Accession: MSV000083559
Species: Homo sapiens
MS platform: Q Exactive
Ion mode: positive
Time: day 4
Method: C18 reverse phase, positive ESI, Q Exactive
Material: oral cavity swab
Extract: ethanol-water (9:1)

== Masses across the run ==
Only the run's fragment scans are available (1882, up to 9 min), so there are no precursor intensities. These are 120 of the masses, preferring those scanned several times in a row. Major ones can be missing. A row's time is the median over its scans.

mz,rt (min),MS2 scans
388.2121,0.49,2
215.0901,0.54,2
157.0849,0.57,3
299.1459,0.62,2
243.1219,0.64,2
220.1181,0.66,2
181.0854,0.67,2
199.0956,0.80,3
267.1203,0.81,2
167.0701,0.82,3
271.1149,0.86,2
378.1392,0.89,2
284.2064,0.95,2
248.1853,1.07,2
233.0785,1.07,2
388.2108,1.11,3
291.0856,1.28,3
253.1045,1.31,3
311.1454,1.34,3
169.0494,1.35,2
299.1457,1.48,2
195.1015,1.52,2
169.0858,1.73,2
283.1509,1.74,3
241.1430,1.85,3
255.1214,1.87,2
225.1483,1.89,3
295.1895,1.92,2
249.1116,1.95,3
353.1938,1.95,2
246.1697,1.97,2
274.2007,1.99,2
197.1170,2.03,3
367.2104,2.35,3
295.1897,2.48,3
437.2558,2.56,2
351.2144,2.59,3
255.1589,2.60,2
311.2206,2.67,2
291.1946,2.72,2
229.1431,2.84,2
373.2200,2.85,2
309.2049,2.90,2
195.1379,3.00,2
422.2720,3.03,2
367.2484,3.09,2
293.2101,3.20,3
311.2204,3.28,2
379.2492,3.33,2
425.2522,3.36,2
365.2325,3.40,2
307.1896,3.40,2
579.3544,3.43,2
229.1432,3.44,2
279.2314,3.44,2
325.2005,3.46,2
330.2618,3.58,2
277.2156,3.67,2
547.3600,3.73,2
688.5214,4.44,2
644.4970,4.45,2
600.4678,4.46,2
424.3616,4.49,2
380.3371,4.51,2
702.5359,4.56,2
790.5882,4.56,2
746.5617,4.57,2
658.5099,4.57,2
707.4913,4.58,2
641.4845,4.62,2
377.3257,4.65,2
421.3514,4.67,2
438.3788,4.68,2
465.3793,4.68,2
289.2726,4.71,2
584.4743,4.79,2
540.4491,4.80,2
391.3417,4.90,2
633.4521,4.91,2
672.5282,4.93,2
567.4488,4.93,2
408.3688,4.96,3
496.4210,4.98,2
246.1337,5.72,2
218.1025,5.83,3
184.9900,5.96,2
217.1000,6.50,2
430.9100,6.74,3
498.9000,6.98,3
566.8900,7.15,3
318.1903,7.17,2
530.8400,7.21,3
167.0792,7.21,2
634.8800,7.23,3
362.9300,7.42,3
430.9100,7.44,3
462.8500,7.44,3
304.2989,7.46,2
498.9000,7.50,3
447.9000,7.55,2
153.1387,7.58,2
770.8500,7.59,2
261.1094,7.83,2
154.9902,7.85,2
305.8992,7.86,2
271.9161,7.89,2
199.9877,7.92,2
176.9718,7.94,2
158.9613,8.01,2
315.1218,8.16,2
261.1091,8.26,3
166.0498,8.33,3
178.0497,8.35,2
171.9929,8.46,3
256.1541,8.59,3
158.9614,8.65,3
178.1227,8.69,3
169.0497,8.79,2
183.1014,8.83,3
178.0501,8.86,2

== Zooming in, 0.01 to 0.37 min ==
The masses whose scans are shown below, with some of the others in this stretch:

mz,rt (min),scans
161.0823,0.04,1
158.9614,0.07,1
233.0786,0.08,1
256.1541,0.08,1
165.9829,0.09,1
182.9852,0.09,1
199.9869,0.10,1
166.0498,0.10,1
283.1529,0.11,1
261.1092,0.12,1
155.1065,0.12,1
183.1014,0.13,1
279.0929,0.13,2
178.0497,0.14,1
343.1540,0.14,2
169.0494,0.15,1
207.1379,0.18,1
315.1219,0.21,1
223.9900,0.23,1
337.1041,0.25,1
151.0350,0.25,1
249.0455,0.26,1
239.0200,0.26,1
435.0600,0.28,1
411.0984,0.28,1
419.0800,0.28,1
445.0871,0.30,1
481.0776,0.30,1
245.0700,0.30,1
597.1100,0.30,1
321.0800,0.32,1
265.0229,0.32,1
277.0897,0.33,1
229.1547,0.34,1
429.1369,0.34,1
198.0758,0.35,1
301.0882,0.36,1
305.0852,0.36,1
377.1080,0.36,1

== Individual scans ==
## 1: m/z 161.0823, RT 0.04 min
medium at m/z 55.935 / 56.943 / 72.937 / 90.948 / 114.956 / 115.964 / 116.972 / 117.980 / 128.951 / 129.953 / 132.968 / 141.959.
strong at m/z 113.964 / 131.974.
Reads as inorganic or metal-containing ion.

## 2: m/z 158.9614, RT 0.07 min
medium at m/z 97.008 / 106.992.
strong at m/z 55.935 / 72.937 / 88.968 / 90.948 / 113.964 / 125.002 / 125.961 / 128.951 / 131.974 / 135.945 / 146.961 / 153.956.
Reads as salt cluster ion.

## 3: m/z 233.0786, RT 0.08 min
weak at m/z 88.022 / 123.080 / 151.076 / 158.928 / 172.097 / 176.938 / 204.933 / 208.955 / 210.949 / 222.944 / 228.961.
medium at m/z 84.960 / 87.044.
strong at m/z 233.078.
Reads as inorganic or metal-containing ion. This scan alone may not settle the call.

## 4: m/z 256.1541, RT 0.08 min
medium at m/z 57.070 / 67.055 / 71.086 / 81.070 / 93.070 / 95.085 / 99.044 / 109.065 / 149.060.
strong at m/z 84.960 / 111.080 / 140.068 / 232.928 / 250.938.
The ion is C13H22NO4+. Another ion of the same compound would help confirm this. Much of the strong signal is not assigned to this ion.

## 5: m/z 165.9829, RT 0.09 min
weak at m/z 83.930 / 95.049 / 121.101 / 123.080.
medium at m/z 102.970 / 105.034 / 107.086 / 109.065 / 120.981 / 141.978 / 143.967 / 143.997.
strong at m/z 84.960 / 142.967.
Reads as inorganic or metal-containing ion. This scan alone may not settle the call.

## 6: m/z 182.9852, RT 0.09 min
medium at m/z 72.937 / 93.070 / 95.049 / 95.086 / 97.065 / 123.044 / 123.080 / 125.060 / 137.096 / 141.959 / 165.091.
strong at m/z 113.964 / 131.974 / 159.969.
Likely iron adduct ion: FeC5H7N2O2+. This scan alone may not settle the call.

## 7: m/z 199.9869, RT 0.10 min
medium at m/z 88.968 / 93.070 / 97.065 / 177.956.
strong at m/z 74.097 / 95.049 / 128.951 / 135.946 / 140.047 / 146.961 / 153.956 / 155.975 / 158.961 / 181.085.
Likely iron adduct ion: FeC5H8N2O3+.

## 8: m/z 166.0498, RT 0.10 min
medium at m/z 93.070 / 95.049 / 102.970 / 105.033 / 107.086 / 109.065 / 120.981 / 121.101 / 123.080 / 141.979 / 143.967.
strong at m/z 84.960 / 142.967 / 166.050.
Ion formula probably C8H8NO3+. This scan alone may not settle the call. Much of the strong signal is not assigned to this ion.

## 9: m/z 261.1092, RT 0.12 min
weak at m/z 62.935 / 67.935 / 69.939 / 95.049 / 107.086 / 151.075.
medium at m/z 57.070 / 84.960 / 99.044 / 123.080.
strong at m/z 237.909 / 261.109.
The ion is C13H18NaO4+. Another ion of the same compound would help confirm this.

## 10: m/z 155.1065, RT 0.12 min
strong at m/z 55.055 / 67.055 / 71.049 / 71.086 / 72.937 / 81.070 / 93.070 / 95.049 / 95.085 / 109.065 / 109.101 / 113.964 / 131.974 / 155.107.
The ion is C9H15O2+.
Candidates, with the chance of each: 5-pentyl-3H-furan-2-one, CCCCCC1=CCC(=O)O1 as [M+H]+, p=5%; 4-oxononanoic acid, CCCCCC(=O)CCC(=O)O as [M+H-H2O]+, p=5%; not listed, p=90%
Peaks: 55.055 C4H7+; 67.055 C5H7+ loss of C4H8O2; 71.049 C4H7O+ loss of C5H8O; 71.086 C5H11+ loss of C4H4O2; 81.070 C6H9+ loss of C3H6O2; 93.070 C7H9+ loss of C2H6O2; 95.049 C6H7O+ loss of C3H8O; 95.085 C7H11+ loss of C2H4O2; 109.065 C7H9O+ loss of C2H6O; 109.101 C8H13+ loss of CH2O2; 155.107 C9H15O2+ precursor

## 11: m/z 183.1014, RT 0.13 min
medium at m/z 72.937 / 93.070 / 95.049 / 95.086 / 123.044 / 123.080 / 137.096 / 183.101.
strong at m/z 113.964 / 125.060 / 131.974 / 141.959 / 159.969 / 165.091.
Ion C10H15O3+, likely [M+H]+ of C10H14O3; structure open. Much of the strong signal is not assigned to this ion.

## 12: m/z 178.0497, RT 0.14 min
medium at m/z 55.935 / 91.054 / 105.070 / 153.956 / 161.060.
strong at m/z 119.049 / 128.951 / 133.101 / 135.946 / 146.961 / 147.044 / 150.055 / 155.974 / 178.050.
Ion formula probably C9H8NO3+.

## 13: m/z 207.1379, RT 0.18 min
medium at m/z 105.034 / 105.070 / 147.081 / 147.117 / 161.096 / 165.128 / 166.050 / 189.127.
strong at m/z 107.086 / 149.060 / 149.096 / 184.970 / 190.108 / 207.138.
Ion C13H19O2+, likely [M+H]+ of C13H18O2; structure open.
Peaks: 105.034 C7H5O+; 105.070 C8H9+; 107.086 C8H11+; 147.081 C10H11O+ loss of C3H8O; 147.117 C11H15+ loss of C2H4O2; 149.060 C9H9O2+ loss of C4H10; 149.096 C10H13O+ loss of C3H6O; 161.096 C11H13O+ loss of C2H6O; 165.128 C11H17O+ loss of C2H2O; 189.127 C13H17O+ loss of H2O; 207.138 C13H19O2+ precursor

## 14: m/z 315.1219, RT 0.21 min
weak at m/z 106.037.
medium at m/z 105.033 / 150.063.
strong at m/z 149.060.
[M+H]+ of C18H18O5, probably Diethylene glycol dibenzoate, O=C(OCCOCCOC(=O)c1ccccc1)c1ccccc1.
Candidates for C18H18O5 [M+H]+, with the chance of each: Diethylene glycol dibenzoate, O=C(OCCOCCOC(=O)c1ccccc1)c1ccccc1, p=84%; not listed, p=16%
Peaks: 105.033 C7H5O+ benzoyl; 149.060 C9H9O2+ (piece *CCOC(=O)c1ccccc1)

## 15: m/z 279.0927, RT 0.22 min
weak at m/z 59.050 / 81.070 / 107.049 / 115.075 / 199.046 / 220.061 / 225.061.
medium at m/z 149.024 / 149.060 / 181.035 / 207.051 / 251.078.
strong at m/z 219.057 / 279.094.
The ion is C18H16OP+. This scan alone may not settle the call.

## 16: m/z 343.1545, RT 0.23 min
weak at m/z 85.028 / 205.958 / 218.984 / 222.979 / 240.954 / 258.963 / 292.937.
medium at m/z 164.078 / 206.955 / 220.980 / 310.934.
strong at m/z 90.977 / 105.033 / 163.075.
[M+H]+ of C20H22O5; a weak lead is Di(propylene glycol) dibenzoate, CC(COCC(C)OC(=O)c1ccccc1)OC(=O)c1ccccc1 or something close to it.
Candidates for C20H22O5 [M+H]+, with the chance of each: Di(propylene glycol) dibenzoate, CC(COCC(C)OC(=O)c1ccccc1)OC(=O)c1ccccc1, p=39%; 2-(2-benzoyloxypropoxy)propyl benzoate, CC(COC(=O)c1ccccc1)OCC(C)OC(=O)c1ccccc1, p=14%; 3-(3-benzoyloxypropoxy)propyl benzoate, O=C(OCCCOCCCOC(=O)c1ccccc1)c1ccccc1, p=9%; not listed, p=38%
Peaks: 105.033 C7H5O+; 163.075 C10H11O2+

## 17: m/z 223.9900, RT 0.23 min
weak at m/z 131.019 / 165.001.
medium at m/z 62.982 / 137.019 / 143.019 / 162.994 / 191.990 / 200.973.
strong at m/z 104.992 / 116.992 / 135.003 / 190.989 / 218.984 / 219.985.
Reads as inorganic or metal-containing ion. This scan alone may not settle the call.

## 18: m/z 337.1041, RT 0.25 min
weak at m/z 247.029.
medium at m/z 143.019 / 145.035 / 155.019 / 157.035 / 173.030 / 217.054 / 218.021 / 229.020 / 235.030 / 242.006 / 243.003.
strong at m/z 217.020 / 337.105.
Elutes with scan 14, and together they fit one molecule, C18H18O5, as [M+H]+ there and [M+Na]+ here. That would make the ion C18H18NaO5+.

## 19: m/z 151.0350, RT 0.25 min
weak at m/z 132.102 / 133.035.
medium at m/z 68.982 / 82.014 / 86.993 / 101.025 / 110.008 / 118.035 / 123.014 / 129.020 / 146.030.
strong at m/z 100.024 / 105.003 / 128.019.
Likely magnesium adduct ion: MgC5H7N2O2+.

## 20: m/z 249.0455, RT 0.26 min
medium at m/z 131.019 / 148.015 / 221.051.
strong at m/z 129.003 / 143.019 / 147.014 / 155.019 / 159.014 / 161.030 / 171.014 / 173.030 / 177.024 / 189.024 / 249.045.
Tentative formulas, best first: C6H9N4O7+ 0.25. Neutral losses: CO to 221.051, C2H4O2 to 189.024.

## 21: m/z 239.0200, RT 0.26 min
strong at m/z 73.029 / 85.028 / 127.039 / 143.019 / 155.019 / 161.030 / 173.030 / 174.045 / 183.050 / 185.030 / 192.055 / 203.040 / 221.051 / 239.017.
Likely calcium adduct ion: CaC13H11S+.

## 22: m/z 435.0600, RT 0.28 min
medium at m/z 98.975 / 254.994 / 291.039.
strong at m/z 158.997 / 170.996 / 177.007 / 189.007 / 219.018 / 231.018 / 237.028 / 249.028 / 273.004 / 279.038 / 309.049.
Reads as metal adduct ion.

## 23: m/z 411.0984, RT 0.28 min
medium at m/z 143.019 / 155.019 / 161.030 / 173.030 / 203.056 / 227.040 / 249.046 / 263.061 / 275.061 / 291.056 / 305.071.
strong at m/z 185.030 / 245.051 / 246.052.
Tentative formulas, best first: C12H19N4O12+ 0.25; C19H20N2NaO5S+ 0.09.

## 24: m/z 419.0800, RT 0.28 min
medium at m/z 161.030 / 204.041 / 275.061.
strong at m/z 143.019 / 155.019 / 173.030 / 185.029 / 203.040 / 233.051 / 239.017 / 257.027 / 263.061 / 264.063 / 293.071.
Neutral losses: C6H10O5 to 257.027, C6H12O6 to 239.017.

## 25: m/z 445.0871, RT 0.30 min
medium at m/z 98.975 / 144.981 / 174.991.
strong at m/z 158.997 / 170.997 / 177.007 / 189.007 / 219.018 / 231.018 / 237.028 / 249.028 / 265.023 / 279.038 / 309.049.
Neutral losses: C6H12O6 to 265.023.

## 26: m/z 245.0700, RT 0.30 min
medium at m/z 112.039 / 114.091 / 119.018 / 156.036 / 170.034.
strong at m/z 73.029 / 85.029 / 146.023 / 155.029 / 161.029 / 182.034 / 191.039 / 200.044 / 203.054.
Neutral losses: 3 H2O to 191.039. Fragments with one fitting formula: 112.039 C5H6NO2+, 85.029 C4H5O2+, 73.029 C3H5O2+.

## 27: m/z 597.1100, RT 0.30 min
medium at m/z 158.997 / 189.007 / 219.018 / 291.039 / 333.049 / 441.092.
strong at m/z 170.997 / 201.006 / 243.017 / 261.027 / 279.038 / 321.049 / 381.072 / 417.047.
Neutral losses: C6H12O6 to 417.047.

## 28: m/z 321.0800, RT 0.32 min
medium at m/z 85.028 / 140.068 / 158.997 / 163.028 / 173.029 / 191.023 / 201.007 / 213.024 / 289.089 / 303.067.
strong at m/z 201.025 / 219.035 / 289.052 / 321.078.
Ion C10H18NaO10+, likely [M+Na]+ of C10H18O10; structure open. This scan alone may not settle the call.
Peaks: 85.028 C4H5O2+; 213.024 C5H9O9+; 289.052 C9H14NaO9+ loss of CH4O; 303.067 C10H16NaO9+ loss of H2O; 321.078 C10H18NaO10+ precursor

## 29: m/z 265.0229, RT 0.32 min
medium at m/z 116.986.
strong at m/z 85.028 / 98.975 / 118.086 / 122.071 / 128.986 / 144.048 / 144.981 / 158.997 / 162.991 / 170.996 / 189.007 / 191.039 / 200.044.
Likely calcium adduct ion: CaC7H13O8+. This scan alone may not settle the call.

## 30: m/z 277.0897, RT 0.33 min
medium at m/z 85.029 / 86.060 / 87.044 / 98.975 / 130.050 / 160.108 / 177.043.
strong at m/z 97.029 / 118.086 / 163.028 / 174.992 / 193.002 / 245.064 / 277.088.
Likely calcium adduct ion: CaC9H21N2O3S+.

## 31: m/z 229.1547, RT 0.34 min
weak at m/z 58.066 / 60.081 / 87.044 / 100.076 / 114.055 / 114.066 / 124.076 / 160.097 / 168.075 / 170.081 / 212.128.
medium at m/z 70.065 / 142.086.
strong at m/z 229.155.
[M]+ of C11H21N2O3; best candidate, uncertain: Tmap, CC(C(=O)N1CCCC1C(=O)[O-])[N+](C)(C)C. Class: Carboxylic acids and derivatives.
Candidates for C11H20N2O3 [M]+, with the chance of each: Tmap, CC(C(=O)N1CCCC1C(=O)[O-])[N+](C)(C)C, p=67%; not listed, p=33%
Peaks: 58.066 C3H8N+; 60.081 C3H10N+; 70.065 C4H8N+; 87.044 C4H7O2+; 100.076 C5H10NO+; 114.055 C5H8NO2+; 124.076 C7H10NO+; 142.086 C7H12NO2+ loss of C4H9NO; 160.097 C7H14NO3+ loss of C4H7N; 170.081 C8H12NO3+ loss of C3H9N; 212.128 C11H18NO3+ loss of NH3; 229.155 C11H21N2O3+ precursor

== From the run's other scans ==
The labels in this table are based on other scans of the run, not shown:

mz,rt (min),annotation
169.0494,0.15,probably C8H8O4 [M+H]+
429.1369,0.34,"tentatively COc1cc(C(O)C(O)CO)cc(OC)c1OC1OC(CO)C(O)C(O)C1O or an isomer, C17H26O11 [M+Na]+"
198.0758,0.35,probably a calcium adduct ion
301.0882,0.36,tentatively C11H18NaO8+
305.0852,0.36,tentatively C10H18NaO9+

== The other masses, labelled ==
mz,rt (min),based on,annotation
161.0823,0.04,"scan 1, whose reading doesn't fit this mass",unknown
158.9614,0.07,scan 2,probably a salt cluster ion
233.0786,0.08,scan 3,probably an inorganic or metal-containing ion
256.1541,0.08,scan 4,probably C13H22NO4+ (the spectrum may be mixed)
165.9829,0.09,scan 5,probably an inorganic or metal-containing ion
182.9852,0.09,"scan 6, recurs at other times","probably an iron adduct ion (perhaps background, or a peak's tail)"
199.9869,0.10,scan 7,probably an iron adduct ion
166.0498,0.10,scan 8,tentatively C8H8NO3+ (the spectrum may be mixed)
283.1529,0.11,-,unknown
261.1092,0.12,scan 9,probably C13H18NaO4+
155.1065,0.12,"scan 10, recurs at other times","C9H15O2+ (perhaps background, or a peak's tail)"
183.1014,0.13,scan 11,probably C10H14O3 [M+H]+ (the spectrum may be mixed)
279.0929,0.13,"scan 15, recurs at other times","probably C18H16OP+ (perhaps background, or a peak's tail)"
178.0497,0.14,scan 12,tentatively C9H8NO3+
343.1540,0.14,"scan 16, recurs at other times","tentatively Di(propylene glycol) dibenzoate or an isomer, C20H22O5 [M+H]+, usually a lab contaminant (perhaps background, or a peak's tail)"
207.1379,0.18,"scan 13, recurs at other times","probably C13H18O2 [M+H]+ (perhaps background, or a peak's tail)"
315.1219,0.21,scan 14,"likely Diethylene glycol dibenzoate, C18H18O5 [M+H]+, usually a lab contaminant"
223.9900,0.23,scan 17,probably an inorganic or metal-containing ion
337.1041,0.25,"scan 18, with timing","probably [M+Na]+ of the molecule that gives 315.1219 (likely Diethylene glycol dibenzoate), usually a lab contaminant"
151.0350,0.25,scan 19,probably a magnesium adduct ion
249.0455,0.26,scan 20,unknown
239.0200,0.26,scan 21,probably a calcium adduct ion
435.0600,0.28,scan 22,probably a metal adduct ion
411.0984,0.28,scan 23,unknown
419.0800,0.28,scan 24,unknown
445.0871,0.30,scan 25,unknown
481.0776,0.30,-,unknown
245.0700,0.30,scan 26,unknown
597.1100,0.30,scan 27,unknown
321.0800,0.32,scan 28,probably C10H18O10 [M+Na]+
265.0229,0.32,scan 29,probably a calcium adduct ion
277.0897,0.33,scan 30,probably a calcium adduct ion
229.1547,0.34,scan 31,"tentatively Tmap, C11H21N2O3 [M]+"
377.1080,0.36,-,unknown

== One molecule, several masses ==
- At 0.21 min, 2 masses probably come from one molecule, likely Diethylene glycol dibenzoate (C18H18O5), usually a lab contaminant: 315.1219 [M+H]+ and 337.1041 [M+Na]+.